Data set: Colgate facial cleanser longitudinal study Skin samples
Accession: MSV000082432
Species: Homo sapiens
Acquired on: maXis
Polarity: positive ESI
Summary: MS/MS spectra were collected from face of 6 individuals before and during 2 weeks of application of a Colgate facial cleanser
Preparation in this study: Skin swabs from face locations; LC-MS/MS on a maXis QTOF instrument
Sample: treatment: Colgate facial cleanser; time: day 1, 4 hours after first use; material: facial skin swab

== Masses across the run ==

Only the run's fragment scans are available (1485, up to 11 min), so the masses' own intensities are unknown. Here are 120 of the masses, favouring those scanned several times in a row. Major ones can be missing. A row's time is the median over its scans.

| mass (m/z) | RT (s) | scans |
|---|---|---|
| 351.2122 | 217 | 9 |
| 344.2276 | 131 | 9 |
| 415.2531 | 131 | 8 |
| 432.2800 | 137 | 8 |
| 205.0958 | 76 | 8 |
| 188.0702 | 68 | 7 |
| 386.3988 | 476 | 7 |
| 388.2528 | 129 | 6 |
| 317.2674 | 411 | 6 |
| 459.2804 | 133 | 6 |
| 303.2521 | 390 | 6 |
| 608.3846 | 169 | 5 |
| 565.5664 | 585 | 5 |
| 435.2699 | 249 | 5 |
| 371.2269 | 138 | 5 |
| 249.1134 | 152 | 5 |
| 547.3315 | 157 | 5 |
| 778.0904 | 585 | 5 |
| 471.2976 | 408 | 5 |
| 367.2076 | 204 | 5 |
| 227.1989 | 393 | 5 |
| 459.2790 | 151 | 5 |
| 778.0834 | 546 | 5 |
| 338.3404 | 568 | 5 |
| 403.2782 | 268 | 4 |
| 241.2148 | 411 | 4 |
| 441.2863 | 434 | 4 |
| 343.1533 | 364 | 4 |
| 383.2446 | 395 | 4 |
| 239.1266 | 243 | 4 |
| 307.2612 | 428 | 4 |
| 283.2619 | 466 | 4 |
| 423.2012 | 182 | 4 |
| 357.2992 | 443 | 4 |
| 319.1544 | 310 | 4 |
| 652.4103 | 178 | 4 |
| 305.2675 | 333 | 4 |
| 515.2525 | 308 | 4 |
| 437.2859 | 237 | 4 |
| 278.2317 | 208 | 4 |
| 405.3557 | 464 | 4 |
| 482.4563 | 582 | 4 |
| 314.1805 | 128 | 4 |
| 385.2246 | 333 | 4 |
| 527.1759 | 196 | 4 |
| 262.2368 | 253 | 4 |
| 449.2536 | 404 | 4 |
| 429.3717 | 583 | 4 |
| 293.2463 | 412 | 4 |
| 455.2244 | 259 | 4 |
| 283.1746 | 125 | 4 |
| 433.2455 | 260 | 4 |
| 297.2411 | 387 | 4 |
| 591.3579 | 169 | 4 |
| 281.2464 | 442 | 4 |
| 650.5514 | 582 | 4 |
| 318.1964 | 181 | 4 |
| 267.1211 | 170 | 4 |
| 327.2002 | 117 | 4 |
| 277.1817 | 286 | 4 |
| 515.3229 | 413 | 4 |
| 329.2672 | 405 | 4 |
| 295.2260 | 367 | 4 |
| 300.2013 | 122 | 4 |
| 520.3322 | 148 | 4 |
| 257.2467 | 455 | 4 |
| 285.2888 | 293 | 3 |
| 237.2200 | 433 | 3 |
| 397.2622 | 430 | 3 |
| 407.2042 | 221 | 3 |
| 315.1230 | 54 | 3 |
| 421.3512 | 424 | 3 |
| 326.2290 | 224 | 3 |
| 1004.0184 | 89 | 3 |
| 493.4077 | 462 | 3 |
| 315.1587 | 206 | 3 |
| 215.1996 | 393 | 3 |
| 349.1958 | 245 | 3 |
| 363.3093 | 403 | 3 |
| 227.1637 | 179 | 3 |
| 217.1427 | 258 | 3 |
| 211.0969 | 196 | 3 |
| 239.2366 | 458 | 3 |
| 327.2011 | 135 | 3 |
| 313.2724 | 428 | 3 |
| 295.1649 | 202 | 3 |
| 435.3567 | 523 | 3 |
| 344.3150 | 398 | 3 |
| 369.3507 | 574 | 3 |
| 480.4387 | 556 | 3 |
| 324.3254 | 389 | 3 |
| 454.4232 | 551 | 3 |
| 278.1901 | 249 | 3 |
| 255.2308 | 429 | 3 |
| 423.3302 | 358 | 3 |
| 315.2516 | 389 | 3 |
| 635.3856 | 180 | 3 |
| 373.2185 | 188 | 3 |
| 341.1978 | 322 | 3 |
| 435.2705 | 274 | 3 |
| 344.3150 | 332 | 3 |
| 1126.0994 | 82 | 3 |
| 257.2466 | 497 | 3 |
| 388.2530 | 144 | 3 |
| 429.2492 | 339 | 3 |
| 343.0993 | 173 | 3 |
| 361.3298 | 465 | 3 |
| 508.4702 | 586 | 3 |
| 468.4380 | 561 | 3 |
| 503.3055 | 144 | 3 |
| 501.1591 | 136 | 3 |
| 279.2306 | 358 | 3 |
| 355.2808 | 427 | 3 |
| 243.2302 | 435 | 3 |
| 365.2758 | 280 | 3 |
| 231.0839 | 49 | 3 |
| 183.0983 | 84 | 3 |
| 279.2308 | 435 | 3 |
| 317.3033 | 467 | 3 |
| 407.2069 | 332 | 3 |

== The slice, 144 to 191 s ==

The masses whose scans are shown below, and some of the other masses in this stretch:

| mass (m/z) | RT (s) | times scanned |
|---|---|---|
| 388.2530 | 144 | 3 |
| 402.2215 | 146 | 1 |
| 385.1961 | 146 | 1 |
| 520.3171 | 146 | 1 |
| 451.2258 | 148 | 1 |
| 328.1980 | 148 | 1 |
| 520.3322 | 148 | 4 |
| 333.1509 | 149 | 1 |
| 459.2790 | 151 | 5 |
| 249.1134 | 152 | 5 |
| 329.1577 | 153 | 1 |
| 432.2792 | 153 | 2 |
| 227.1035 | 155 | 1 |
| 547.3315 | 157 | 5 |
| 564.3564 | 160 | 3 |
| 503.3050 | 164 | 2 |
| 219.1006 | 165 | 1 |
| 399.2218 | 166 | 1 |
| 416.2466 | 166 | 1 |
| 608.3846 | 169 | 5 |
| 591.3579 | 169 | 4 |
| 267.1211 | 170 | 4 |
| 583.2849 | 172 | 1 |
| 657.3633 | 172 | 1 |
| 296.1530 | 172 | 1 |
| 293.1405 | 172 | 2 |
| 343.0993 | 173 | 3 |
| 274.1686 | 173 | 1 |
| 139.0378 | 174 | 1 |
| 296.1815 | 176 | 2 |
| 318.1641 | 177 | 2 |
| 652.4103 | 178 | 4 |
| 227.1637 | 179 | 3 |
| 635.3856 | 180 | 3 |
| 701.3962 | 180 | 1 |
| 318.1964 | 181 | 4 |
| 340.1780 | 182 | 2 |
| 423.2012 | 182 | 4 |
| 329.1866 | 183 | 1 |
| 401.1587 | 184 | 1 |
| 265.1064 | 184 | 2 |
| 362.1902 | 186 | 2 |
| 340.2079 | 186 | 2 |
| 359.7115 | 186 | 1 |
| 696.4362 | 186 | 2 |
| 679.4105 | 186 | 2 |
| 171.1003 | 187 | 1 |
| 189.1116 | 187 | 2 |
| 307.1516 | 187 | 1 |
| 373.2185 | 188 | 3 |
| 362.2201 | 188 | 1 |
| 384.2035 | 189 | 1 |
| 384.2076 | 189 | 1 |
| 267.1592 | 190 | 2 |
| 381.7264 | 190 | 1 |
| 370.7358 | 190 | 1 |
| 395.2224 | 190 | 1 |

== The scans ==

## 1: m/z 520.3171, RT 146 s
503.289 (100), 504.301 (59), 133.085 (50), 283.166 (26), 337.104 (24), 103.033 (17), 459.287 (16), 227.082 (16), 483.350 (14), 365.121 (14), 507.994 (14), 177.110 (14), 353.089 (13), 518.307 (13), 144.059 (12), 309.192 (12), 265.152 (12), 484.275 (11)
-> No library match. Tentative formulas, best first: C31H42N3O4+ 0.46; C28H46N3O4S+ 0.29. Precursor loses NH3 to 503.289.

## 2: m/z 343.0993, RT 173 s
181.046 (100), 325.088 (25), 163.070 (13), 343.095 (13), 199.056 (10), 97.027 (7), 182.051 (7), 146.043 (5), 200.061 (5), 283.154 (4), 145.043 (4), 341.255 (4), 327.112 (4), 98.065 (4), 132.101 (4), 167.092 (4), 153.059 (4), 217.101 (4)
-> Tentative composition C15H19O9+. A better scan would help confirm this. Much of the strong signal is not assigned to this ion.

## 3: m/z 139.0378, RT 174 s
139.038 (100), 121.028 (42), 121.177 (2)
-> Tentative composition C7H7O3+. A better scan would help confirm this.
Possible structures for C7H6O3 [M+H]+ (probability):
  10% Salicylic acid, O=C(O)c1ccccc1O
  3% 6-hydroxy-5-oxocyclohexa-1,3-diene-1-carbaldehyde, O=CC1=CC=CC(=O)C1O
  87% other
Peak assignments:
  139.038 C7H7O3+ (precursor)
  121.028 C7H5O2+

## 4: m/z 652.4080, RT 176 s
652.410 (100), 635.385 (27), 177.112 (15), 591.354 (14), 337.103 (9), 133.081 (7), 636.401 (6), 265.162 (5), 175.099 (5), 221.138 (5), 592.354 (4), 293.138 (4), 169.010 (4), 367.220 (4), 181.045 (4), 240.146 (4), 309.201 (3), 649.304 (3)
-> [M+NH4]+ of C28H58O15, probably HO-PEG14-OH, OCCOCCOCCOCCOCCOCCOCCOCCOCCOCCOCCOCCOCCOCCO.
Possible structures for C28H58O15 [M+NH4]+ (probability):
  83% HO-PEG14-OH, OCCOCCOCCOCCOCCOCCOCCOCCOCCOCCOCCOCCOCCOCCO
  17% other
Peak assignments:
  652.410 C28H62NO15+ (precursor)
  635.385 C28H59O15+
  592.354 C25H54NO14+
  591.354 C26H55O14+ from *OCCOCCOCCOCCOCCOCCOCCOCCOCCOCCOCCOCCOCCO
  293.138 C16H21O5+
  221.138 C10H21O5+ from *CCOCCOCCOCCOCCO
  177.112 C8H17O4+ from *CCOCCOCCOCCO

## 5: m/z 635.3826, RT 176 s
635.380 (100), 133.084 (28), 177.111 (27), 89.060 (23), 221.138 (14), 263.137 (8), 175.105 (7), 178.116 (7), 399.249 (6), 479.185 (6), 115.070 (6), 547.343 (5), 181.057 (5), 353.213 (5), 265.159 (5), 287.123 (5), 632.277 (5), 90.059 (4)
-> Appears at about the same time as scan 4, and the two masses fit one molecule, C28H58O15, as [M+NH4]+ there and [M+H]+ here. So this ion is probably C28H59O15+.

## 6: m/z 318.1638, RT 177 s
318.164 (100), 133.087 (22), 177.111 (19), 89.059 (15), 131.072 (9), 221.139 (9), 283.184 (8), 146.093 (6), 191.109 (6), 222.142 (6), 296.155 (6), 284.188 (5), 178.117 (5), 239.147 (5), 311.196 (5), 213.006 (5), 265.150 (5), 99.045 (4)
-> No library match. No confident formula. Small ions: 99.045 C5H7O2+, 89.059 C4H9O2+. Possible markers: 89.059 (polyethylene glycol unit).

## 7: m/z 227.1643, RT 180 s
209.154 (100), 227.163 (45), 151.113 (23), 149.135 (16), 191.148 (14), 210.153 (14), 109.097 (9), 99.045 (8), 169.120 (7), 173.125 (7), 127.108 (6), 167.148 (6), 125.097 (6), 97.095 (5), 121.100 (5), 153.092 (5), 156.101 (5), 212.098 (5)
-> Likely formula C13H22O3 ([M+H]+, ion C13H23O3+).
Peak assignments:
  227.163 C13H23O3+ (precursor)
  209.154 C13H21O2+
  153.092 C9H13O2+
  151.113 C10H15O+
  125.097 C8H13O+
  121.100 C9H13+
  99.045 C5H7O2+

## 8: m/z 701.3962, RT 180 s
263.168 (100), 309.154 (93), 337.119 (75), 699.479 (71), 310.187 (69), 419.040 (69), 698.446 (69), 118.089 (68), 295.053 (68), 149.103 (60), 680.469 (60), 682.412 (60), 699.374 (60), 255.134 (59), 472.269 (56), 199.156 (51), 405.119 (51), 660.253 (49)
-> Tentative composition C30H62NaO16+. This ion alone may not settle the call.

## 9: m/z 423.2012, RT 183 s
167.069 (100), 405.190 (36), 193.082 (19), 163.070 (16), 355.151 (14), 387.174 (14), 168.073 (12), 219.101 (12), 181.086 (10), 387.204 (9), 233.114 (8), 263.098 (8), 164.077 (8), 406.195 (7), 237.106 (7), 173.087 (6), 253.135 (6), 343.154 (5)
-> [M+H]+ of C22H30O8; best candidate, uncertain: 5,5'-Dimethoxysecoisolariciresinol, COc1cc(CC(CO)C(CO)Cc2cc(OC)c(O)c(OC)c2)cc(OC)c1O. Likely class: Dibenzylbutane lignans.
Possible structures for C22H30O8 [M+H]+ (probability):
  52% 5,5'-Dimethoxysecoisolariciresinol, COc1cc(CC(CO)C(CO)Cc2cc(OC)c(O)c(OC)c2)cc(OC)c1O
  48% other
Peak assignments:
  405.190 C22H29O7+
  355.151 C21H23O5+
  343.154 C20H23O5+
  219.101 C13H15O3+
  181.086 C10H13O3+
  167.069 C9H11O3+

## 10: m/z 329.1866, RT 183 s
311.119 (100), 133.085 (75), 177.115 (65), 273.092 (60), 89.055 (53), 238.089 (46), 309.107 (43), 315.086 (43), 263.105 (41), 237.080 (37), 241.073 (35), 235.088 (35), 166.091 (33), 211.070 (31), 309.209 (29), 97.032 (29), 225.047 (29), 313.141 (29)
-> Tentative composition C19H25N2O3+. A better scan would help confirm this. Much of the strong signal is not assigned to this ion.

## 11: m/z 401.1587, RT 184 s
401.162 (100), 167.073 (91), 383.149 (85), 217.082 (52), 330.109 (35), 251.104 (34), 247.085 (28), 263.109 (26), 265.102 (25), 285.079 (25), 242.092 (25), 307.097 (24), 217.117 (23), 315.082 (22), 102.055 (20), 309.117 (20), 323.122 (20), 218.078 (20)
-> Composition C22H25O7+; not identified further. A better scan would help confirm this. Much of the strong signal is not assigned to this ion.

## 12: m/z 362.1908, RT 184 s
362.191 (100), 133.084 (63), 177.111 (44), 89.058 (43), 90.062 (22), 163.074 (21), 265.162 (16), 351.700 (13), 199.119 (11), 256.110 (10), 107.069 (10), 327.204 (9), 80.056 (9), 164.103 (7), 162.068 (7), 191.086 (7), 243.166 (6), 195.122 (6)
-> Tentative composition C18H29NNaO5+. This ion alone may not settle the call.

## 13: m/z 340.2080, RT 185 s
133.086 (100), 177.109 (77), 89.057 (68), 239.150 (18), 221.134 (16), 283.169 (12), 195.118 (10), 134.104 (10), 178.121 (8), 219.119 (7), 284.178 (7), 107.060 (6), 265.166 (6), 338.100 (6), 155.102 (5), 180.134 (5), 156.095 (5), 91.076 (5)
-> Tentative composition C18H30NO5+. A better scan would help confirm this. Much of the strong signal is not assigned to this ion.

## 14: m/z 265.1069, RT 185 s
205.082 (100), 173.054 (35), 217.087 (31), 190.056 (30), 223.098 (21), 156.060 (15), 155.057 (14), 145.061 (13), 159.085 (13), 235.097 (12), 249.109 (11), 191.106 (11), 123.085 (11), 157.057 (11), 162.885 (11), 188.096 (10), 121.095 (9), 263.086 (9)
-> Tentative composition C14H17O5+. Much of the strong signal is not assigned to this ion.

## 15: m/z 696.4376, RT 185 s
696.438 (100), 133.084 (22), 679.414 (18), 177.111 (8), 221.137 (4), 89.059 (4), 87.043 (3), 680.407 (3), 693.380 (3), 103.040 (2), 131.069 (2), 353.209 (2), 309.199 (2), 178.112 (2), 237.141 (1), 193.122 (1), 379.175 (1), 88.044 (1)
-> [M+NH4]+ of C30H62O16, probably HO-PEG15-OH, OCCOCCOCCOCCOCCOCCOCCOCCOCCOCCOCCOCCOCCOCCOCCO. Likely class: Organooxygen compounds.
Possible structures for C30H62O16 [M+NH4]+ (probability):
  70% HO-PEG15-OH, OCCOCCOCCOCCOCCOCCOCCOCCOCCOCCOCCOCCOCCOCCOCCO
  30% other
Peak assignments:
  696.438 C30H66NO16+ (precursor)
  680.407 C29H62NO16+
  679.414 C30H63O16+
  379.175 C20H27O7+
  353.209 C23H29O3+
  221.137 C10H21O5+ from *CCOCCOCCOCCOCCO
  193.122 C12H17O2+
  177.111 C8H17O4+ from *CCOCCOCCOCCO
  131.069 C6H11O3+
  89.059 C4H9O2+ from *CCOCCO
  87.043 C4H7O2+

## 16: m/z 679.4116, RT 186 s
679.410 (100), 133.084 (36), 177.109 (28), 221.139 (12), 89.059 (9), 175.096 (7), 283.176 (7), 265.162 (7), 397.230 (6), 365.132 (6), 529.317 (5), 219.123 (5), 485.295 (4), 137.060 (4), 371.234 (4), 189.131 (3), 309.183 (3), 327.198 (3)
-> Appears at about the same time as scan 15, and the two masses fit one molecule, C30H62O16, as [M+NH4]+ there and [M+H]+ here. That would make the ion C30H63O16+.

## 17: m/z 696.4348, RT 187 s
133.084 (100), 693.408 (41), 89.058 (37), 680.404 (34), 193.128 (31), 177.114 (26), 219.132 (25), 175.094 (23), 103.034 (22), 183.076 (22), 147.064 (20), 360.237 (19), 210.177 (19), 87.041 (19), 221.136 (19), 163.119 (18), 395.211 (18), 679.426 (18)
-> Tentative composition C30H66NO16+. A better scan would help confirm this.

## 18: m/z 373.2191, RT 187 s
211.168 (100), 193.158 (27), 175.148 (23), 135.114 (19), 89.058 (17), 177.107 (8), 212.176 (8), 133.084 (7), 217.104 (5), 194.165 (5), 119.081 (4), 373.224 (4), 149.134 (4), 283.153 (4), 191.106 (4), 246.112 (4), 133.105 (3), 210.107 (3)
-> Likely formula C19H32O7 ([M+H]+, ion C19H33O7+). A better scan would help confirm this.
Peak assignments:
  211.168 C13H23O2+
  193.158 C13H21O+
  175.148 C13H19+
  133.084 C6H13O3+

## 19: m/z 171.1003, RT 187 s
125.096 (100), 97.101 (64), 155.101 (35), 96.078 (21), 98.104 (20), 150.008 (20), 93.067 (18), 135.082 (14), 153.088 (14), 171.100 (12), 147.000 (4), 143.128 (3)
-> Composition C9H15O3+; not identified further. A better scan would help confirm this.
Possible structures for C9H14O3 [M+H]+ (probability):
  5% 3-butyl-3-methyloxolane-2,5-dione, CCCCC1(C)CC(=O)OC1=O
  4% 3,3,4,4-tetramethyloxane-2,6-dione, CC1(C)CC(=O)OC(=O)C1(C)C
  3% 3-methyl-3-propyloxane-2,6-dione, CCCC1(C)CCC(=O)OC1=O
  88% other
Peak assignments:
  171.100 C9H15O3+ (precursor)
  125.096 C8H13O+
  97.101 C7H13+

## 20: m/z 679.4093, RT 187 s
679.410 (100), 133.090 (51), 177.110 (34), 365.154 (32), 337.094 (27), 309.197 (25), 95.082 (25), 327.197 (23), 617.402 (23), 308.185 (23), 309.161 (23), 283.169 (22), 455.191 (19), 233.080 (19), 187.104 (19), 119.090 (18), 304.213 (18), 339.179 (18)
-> Elutes with scan 15, and the two masses fit one molecule, C30H62O16, as [M+NH4]+ there and [M+H]+ here. That would make the ion C30H63O16+.

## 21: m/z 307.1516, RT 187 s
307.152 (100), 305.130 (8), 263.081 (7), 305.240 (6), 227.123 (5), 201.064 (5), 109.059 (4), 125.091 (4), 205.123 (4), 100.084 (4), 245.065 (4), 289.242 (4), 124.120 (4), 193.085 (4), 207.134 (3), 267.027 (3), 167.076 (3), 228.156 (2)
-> Tentative composition C15H24NaO5+. A better scan would help confirm this.

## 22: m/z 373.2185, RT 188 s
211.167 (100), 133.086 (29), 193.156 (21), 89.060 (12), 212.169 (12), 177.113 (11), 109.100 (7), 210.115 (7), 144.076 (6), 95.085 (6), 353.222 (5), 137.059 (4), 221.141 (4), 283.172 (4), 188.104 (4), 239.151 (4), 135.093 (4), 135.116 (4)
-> Composition C19H33O7+; not identified further. A better scan would help confirm this. Much of the strong signal is not assigned to this ion.

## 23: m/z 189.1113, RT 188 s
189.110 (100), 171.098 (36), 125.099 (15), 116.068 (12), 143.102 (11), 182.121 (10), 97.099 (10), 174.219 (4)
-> Composition C9H17O4+; not identified further. A better scan would help confirm this.

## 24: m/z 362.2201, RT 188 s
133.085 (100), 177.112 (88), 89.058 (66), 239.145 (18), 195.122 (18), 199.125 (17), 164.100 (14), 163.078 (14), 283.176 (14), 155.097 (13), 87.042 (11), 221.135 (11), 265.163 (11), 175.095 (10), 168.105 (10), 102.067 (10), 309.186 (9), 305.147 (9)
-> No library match. No confident formula. Small ions: 89.058 C4H9O2+. Possible markers: 89.058 (polyethylene glycol unit).

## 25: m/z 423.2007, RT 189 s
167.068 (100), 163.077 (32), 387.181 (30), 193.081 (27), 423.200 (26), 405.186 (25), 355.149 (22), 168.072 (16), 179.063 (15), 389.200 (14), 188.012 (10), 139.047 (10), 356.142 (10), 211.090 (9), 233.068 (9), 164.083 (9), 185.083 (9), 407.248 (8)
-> Tentative composition C22H31O8+. A better scan would help confirm this. Much of the strong signal is not assigned to this ion.

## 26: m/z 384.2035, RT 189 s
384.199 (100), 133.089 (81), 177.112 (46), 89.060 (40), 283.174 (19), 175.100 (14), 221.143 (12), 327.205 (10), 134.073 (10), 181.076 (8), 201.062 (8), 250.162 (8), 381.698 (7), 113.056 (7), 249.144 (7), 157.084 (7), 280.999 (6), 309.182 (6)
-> Tentative composition C19H30NO7+. The call may need more than this one scan.
Peak assignments:
  384.199 C19H30NO7+ (precursor)
  177.112 C8H17O4+
  89.060 C4H9O2+

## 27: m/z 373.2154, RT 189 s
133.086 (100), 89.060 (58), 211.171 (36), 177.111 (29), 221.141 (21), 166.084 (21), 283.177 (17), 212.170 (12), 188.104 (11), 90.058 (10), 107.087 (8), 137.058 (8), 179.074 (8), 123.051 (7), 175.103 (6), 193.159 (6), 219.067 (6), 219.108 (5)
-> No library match. No confident formula. Small ions: 107.087 C8H11+, 89.060 C4H9O2+. Possible markers: 89.060 (polyethylene glycol unit).

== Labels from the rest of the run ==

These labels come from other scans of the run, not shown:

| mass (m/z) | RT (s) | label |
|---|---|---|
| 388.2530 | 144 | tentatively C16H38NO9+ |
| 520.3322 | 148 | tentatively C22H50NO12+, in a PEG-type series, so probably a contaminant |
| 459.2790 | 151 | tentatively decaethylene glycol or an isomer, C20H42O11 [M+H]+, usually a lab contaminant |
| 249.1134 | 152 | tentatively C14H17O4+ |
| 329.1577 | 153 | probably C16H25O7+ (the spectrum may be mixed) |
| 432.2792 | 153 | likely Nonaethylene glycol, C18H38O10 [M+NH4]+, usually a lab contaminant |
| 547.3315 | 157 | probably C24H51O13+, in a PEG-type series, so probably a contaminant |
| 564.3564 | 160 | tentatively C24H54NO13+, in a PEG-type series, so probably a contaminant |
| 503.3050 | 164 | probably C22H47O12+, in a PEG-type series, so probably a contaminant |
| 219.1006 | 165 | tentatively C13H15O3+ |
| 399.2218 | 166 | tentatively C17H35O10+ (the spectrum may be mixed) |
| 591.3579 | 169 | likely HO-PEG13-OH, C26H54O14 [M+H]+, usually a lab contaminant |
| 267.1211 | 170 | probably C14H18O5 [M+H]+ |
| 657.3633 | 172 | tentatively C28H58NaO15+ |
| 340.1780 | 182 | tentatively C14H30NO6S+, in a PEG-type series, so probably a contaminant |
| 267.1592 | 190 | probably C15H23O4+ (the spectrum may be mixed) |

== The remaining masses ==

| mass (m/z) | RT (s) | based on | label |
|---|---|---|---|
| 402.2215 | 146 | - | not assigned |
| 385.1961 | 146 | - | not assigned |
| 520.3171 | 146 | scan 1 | not assigned |
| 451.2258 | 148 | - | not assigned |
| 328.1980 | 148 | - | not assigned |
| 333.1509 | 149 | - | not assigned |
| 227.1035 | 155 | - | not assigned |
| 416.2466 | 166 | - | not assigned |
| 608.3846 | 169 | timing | probably [M+NH4]+ of the molecule that gives 591.3579 (likely HO-PEG13-OH), usually a lab contaminant |
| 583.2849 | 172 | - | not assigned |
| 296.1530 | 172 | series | probably an ethoxylated polymer, one of a series with steps of C2H4O |
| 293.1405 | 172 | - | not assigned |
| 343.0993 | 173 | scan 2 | tentatively C15H19O9+ (the spectrum may be mixed) |
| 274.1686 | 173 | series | probably an ethoxylated polymer, one of a series with steps of C2H4O |
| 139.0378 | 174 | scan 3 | tentatively C7H7O3+ |
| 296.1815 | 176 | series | probably an ethoxylated polymer, one of a series with steps of C2H4O |
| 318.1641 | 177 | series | probably an ethoxylated polymer, one of a series with steps of C2H4O |
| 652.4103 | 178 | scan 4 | likely HO-PEG14-OH, C28H58O15 [M+NH4]+, usually a lab contaminant |
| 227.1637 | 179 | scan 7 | probably C13H22O3 [M+H]+ |
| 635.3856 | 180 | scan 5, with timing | probably [M+H]+ of the molecule that gives 652.4103 (likely HO-PEG14-OH), usually a lab contaminant |
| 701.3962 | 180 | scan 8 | tentatively C30H62NaO16+ |
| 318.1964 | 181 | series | probably an ethoxylated polymer, one of a series with steps of C2H4O |
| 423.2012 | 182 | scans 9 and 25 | tentatively 5,5'-Dimethoxysecoisolariciresinol, C22H30O8 [M+H]+ |
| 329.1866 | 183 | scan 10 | tentatively C19H25N2O3+ (the spectrum may be mixed) |
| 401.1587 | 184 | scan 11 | probably C22H25O7+ (the spectrum may be mixed) |
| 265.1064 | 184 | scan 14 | tentatively C14H17O5+ (the spectrum may be mixed) |
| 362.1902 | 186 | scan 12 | tentatively C18H29NNaO5+, in a PEG-type series, so probably a contaminant |
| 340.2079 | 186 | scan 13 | tentatively C18H30NO5+ (the spectrum may be mixed), in a PEG-type series, so probably a contaminant |
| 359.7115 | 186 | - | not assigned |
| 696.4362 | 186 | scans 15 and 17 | likely HO-PEG15-OH, C30H62O16 [M+NH4]+, usually a lab contaminant |
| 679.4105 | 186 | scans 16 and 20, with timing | probably [M+H]+ of the molecule that gives 696.4362 (likely HO-PEG15-OH), usually a lab contaminant |
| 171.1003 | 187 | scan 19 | probably C9H15O3+ |
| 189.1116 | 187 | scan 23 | probably C9H17O4+ |
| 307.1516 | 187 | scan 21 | tentatively C15H24NaO5+ |
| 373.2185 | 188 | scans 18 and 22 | probably C19H32O7 [M+H]+ |
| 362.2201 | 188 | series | probably an ethoxylated polymer, one of a series with steps of C2H4O |
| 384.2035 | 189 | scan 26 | tentatively C19H30NO7+, in a PEG-type series, so probably a contaminant |
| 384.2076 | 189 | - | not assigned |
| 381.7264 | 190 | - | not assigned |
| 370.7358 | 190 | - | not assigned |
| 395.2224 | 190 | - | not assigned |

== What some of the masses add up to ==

- At 169 s, 2 masses probably come from one molecule, likely HO-PEG13-OH (C26H54O14), usually a lab contaminant: 591.3579 [M+H]+ and 608.3846 [M+NH4]+.
- At 178 s, 2 masses probably come from one molecule, likely HO-PEG14-OH (C28H58O15), usually a lab contaminant: 652.4103 [M+NH4]+ and 635.3856 [M+H]+.
- At 186 s, 2 masses probably come from one molecule, likely HO-PEG15-OH (C30H62O16), usually a lab contaminant: 696.4362 [M+NH4]+ and 679.4105 [M+H]+.